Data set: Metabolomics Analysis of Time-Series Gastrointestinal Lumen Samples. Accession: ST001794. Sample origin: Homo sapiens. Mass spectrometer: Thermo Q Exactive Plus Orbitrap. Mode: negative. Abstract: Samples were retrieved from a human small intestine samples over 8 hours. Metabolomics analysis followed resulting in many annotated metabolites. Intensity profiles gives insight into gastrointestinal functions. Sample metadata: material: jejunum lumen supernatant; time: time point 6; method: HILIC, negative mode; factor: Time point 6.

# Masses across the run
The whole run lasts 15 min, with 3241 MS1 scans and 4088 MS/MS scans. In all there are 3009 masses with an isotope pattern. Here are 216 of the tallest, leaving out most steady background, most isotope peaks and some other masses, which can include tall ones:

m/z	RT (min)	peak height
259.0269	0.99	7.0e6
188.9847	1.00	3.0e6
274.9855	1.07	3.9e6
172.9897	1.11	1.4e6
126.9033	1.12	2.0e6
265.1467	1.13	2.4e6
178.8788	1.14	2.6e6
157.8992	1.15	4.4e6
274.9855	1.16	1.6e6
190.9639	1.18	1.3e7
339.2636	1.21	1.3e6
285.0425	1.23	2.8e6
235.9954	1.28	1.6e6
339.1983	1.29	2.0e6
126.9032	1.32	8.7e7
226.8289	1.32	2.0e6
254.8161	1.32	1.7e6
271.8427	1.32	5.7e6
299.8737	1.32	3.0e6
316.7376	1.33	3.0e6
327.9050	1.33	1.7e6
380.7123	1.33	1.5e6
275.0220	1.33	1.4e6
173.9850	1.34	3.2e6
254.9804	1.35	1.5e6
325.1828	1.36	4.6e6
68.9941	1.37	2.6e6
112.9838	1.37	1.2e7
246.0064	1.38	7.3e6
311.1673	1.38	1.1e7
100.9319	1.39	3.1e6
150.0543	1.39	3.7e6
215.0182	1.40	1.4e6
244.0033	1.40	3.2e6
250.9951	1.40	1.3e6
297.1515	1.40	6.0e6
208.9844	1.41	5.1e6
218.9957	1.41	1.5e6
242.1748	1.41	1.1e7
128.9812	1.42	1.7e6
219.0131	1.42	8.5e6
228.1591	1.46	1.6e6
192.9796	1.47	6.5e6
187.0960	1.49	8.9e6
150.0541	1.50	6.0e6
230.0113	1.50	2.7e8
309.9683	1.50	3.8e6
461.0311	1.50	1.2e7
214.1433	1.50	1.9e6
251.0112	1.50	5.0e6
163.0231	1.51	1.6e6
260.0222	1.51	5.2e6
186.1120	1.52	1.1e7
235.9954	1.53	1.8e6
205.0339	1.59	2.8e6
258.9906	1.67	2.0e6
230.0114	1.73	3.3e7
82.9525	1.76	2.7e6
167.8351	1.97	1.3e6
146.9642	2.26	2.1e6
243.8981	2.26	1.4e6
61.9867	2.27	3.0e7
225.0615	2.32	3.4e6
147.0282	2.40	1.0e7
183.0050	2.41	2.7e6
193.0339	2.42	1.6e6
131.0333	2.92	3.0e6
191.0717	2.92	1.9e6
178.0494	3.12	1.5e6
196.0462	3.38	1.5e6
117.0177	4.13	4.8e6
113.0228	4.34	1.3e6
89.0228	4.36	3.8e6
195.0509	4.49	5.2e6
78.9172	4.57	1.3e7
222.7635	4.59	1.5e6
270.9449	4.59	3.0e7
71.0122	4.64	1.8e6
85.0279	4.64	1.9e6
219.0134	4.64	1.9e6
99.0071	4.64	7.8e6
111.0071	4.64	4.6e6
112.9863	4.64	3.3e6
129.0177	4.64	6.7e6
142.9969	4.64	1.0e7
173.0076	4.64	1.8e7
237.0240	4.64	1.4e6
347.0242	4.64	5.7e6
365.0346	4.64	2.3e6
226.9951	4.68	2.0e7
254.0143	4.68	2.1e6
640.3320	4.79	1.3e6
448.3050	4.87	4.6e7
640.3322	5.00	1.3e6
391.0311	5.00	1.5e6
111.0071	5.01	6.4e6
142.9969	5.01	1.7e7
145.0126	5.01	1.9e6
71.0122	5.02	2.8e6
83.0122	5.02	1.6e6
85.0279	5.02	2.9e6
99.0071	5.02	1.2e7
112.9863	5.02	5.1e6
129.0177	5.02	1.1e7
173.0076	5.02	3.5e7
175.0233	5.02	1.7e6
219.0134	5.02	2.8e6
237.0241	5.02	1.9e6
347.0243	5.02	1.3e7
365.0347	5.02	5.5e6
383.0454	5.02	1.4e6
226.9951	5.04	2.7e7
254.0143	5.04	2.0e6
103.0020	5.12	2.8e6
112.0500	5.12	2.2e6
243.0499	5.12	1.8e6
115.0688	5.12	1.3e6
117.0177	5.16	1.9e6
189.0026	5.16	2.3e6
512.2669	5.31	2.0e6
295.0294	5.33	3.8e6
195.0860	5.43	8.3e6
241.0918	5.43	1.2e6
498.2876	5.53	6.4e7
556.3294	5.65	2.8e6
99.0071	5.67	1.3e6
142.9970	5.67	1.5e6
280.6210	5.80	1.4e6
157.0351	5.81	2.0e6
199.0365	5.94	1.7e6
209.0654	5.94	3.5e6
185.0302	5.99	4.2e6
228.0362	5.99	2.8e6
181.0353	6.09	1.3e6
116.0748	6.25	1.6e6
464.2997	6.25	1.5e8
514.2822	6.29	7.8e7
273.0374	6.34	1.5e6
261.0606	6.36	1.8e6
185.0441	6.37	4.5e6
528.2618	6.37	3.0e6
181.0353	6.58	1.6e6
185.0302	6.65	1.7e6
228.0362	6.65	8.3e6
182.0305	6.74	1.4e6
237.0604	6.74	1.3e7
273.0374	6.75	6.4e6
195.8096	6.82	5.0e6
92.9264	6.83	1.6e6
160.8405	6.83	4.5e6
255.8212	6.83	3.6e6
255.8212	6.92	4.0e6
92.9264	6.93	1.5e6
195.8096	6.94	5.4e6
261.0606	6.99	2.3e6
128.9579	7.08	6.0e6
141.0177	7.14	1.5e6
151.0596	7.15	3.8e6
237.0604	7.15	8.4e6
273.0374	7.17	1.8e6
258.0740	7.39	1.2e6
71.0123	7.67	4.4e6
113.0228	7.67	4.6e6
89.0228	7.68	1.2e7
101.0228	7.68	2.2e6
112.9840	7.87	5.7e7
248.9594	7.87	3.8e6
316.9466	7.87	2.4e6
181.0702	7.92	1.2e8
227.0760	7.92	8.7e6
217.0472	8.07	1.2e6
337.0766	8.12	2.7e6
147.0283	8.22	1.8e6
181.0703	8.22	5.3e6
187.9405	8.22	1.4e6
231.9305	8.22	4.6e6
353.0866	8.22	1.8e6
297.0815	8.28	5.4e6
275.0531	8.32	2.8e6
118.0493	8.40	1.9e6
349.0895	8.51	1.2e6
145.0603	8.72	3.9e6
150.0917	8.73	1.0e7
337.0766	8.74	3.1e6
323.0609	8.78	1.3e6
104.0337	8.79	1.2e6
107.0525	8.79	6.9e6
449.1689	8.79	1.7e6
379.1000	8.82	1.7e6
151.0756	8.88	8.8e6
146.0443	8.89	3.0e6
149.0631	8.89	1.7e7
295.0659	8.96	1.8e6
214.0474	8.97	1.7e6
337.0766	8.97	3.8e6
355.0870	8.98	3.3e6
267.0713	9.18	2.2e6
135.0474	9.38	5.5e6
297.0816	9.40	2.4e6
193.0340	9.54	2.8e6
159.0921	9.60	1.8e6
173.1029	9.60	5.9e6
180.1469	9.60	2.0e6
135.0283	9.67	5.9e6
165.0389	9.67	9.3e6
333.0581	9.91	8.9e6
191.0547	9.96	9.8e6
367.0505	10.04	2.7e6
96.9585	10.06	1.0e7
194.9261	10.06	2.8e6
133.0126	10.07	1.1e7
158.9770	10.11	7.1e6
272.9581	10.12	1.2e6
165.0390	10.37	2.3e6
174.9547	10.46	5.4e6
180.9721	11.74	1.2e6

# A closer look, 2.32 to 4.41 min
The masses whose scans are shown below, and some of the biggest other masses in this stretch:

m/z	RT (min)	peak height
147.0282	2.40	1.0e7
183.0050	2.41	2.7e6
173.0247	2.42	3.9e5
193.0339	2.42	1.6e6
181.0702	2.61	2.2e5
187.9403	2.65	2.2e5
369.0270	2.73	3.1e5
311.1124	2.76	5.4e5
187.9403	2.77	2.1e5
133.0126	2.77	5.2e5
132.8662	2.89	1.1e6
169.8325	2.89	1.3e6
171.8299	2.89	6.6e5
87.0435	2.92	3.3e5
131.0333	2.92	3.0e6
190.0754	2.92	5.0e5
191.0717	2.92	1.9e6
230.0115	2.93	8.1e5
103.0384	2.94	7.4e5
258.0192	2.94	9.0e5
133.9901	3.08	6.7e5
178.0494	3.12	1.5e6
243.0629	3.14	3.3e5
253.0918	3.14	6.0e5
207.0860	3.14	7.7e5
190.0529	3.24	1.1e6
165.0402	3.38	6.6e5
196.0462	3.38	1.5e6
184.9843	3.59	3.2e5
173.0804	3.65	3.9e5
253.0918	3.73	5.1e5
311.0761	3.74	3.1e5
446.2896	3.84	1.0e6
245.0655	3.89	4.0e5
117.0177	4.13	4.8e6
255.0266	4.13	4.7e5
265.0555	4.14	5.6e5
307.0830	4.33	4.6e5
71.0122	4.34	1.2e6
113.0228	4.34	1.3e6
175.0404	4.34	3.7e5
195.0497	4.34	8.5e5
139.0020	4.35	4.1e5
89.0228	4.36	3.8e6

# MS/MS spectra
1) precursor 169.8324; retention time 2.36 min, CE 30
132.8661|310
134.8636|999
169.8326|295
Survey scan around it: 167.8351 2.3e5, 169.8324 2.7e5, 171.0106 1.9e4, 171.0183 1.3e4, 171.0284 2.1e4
Reads as inorganic or metal-containing ion. This scan alone may not settle the call.

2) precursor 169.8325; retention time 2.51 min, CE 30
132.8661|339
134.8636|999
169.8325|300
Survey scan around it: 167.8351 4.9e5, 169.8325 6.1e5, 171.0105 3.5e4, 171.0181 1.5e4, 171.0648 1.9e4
Reads as inorganic or metal-containing ion. This scan alone may not settle the call.

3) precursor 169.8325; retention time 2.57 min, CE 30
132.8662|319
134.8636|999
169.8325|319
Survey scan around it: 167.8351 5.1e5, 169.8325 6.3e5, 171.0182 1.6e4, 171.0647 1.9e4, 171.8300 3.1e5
Reads as inorganic or metal-containing ion. This scan alone may not settle the call.

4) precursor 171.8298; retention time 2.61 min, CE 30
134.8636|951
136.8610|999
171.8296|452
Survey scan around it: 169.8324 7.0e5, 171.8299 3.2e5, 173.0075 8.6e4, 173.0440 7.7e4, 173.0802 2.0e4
Reads as inorganic or metal-containing ion. This scan alone may not settle the call.

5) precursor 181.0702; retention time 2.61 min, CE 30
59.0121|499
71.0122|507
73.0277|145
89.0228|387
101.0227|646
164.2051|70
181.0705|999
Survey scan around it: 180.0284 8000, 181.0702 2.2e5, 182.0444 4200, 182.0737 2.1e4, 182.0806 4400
Level 3: C6H14O6 | [M-H]- | Mannitol or isomer | OCC(O)C(O)C(O)C(O)CO.
Assigned peaks: 59.0121 C2H3O2-; 71.0122 C3H3O2-; 73.0277 C3H5O2-; 89.0228 C3H5O3- (loss of C3H8O3); 101.0227 C4H5O3-; 181.0705 C6H13O6- precursor

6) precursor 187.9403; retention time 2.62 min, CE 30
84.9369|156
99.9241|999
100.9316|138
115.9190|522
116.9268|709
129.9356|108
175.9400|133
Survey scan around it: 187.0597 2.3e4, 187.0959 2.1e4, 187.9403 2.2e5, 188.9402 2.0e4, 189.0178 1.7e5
Reads as inorganic or metal-containing ion.

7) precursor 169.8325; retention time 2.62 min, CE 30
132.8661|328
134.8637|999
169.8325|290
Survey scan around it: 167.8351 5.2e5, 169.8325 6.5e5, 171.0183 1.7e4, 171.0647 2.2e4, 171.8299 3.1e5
Reads as inorganic or metal-containing ion. This scan alone may not settle the call.

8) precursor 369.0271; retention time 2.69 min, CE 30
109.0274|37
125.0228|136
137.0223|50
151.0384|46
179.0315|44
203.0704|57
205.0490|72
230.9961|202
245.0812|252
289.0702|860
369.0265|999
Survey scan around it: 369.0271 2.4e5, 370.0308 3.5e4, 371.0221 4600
[M-H]- of C15H14O9S; a weak lead is Catechin 3'-sulfate, O=S(=O)(O)Oc1cc(C2Oc3cc(O)cc(O)c3CC2O)ccc1O or something close to it.
Assigned peaks: 109.0274 C6H5O2-; 125.0228 C6H5O3-; 137.0223 C7H5O3-; 151.0384 C8H7O3-; 179.0315 C9H7O4-; 203.0704 C12H11O3-; 205.0490 C11H9O4-; 230.9961 C8H7O6S-; 245.0812 C14H13O4-; 289.0702 C15H13O6- (loss of SO3); 369.0265 C15H13O9S- precursor

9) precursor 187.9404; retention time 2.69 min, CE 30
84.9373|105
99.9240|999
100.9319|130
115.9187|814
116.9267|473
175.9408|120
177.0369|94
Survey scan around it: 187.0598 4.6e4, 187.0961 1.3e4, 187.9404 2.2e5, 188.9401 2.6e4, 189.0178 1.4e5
Reads as inorganic or metal-containing ion.

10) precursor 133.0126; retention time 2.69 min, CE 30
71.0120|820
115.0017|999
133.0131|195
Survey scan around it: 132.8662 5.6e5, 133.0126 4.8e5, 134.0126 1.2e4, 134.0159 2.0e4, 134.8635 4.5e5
The ion is C4H5O5-.
Assigned peaks: 71.0120 C3H3O2- (loss of CH2O3); 115.0017 C4H3O4- (loss of H2O); 133.0131 C4H5O5- precursor

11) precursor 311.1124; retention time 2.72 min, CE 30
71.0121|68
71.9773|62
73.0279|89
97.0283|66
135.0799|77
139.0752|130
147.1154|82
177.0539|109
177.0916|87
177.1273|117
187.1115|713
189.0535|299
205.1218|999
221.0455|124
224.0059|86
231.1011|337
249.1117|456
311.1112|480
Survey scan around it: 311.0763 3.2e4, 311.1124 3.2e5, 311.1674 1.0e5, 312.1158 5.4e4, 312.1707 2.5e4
Ion C15H19O7-, likely [M-H]- of C15H20O7; structure open.
Assigned peaks: 71.0121 C3H3O2-; 73.0279 C3H5O2-; 97.0283 C5H5O2-; 135.0799 C9H11O-; 139.0752 C8H11O2-; 147.1154 C11H15-; 177.0539 C10H9O3-; 177.0916 C11H13O2-; 177.1273 C12H17O-; 187.1115 C13H15O-; 189.0535 C11H9O3-; 205.1218 C13H17O2-; 221.0455 C11H9O5- (loss of C4H10O2); 231.1011 C14H15O3- (loss of CH4O4); 249.1117 C14H17O4- (loss of CH2O3); 311.1112 C15H19O7- precursor

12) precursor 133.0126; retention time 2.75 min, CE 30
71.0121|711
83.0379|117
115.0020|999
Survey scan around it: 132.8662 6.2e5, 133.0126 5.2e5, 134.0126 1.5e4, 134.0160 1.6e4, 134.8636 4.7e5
The ion is C4H5O5-.
Assigned peaks: 71.0121 C3H3O2- (loss of CH2O3); 115.0020 C4H3O4- (loss of H2O)

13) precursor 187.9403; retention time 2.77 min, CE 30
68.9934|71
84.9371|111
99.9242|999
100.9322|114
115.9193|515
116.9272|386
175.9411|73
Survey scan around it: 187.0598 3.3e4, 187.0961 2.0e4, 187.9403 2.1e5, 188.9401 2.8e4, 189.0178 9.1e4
Reads as inorganic or metal-containing ion.

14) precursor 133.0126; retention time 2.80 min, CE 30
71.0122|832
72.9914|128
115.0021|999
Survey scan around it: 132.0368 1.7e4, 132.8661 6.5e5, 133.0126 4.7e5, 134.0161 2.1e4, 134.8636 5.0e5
The ion is C4H5O5-.
Assigned peaks: 71.0122 C3H3O2- (loss of CH2O3); 72.9914 C2HO3- (loss of C2H4O2); 115.0021 C4H3O4- (loss of H2O)

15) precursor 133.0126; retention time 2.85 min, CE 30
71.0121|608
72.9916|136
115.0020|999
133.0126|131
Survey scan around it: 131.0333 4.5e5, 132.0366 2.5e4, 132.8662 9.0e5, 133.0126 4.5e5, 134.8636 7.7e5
The ion is C4H5O5-.
Assigned peaks: 71.0121 C3H3O2- (loss of CH2O3); 72.9916 C2HO3- (loss of C2H4O2); 115.0020 C4H3O4- (loss of H2O); 133.0126 C4H5O5- precursor

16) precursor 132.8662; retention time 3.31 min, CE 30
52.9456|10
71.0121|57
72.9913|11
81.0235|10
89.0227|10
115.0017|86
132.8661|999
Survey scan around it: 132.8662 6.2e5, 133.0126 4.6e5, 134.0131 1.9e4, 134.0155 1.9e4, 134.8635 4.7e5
No confident match or formula.

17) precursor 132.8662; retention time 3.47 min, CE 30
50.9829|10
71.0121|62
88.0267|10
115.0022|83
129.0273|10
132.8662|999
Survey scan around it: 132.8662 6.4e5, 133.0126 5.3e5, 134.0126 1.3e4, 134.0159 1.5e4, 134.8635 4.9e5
Not annotated.

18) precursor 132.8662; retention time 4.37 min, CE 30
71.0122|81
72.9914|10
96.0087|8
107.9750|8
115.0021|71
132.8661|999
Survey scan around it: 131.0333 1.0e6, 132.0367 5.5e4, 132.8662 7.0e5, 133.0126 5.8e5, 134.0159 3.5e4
No annotation.

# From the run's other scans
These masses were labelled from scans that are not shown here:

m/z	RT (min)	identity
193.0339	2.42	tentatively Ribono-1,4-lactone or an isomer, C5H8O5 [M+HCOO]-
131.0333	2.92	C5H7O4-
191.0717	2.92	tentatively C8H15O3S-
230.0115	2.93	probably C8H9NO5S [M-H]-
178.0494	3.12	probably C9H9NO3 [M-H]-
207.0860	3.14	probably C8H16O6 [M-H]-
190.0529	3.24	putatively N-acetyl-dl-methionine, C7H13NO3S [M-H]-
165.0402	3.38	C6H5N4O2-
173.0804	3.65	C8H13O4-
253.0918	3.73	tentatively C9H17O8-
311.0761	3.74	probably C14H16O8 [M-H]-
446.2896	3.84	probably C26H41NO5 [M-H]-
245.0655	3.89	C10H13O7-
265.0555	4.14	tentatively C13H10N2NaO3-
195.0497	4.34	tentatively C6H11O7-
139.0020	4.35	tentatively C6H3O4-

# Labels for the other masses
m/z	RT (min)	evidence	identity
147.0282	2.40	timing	probably [M-H]- of the molecule that gives 193.0339 (tentatively Ribono-1,4-lactone or an isomer)
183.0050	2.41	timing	probably [M+Cl]- of the molecule that gives 193.0339 (tentatively Ribono-1,4-lactone or an isomer)
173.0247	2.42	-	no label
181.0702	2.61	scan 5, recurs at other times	tentatively Mannitol or an isomer, C6H14O6 [M-H]- (perhaps background, or a peak's tail)
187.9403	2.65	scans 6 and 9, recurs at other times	probably an inorganic or metal-containing ion (perhaps background, or a peak's tail)
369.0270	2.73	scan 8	tentatively Catechin 3'-sulfate or an isomer, C15H14O9S [M-H]-
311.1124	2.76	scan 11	probably C15H20O7 [M-H]-
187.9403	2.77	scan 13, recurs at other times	probably an inorganic or metal-containing ion (perhaps background, or a peak's tail)
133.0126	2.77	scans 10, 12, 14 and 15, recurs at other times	C4H5O5- (perhaps background, or a peak's tail)
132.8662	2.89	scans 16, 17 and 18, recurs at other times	no label (perhaps background, or a peak's tail)
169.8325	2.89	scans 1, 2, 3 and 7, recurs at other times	probably an inorganic or metal-containing ion (perhaps background, or a peak's tail)
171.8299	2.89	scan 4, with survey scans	probably an isotope peak of 169.8325
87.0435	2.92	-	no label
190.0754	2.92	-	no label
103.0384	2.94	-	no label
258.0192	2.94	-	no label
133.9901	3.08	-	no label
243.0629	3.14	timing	probably [M+Cl]- of the molecule that gives 207.0860 (C8H16O6)
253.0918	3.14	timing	probably [M+HCOO]- of the molecule that gives 207.0860 (C8H16O6)
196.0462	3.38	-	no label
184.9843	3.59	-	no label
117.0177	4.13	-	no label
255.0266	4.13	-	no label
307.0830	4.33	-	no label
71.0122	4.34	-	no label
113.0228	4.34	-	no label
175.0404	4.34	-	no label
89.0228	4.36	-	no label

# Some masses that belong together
- At 2.42 min, 3 masses probably come from one molecule, tentatively Ribono-1,4-lactone or an isomer (C5H8O5): 193.0339 [M+HCOO]-, 147.0282 [M-H]- and 183.0050 [M+Cl]-.
- At 3.14 min, 3 masses probably come from one molecule, C8H16O6: 207.0860 [M-H]-, 253.0918 [M+HCOO]- and 243.0629 [M+Cl]-.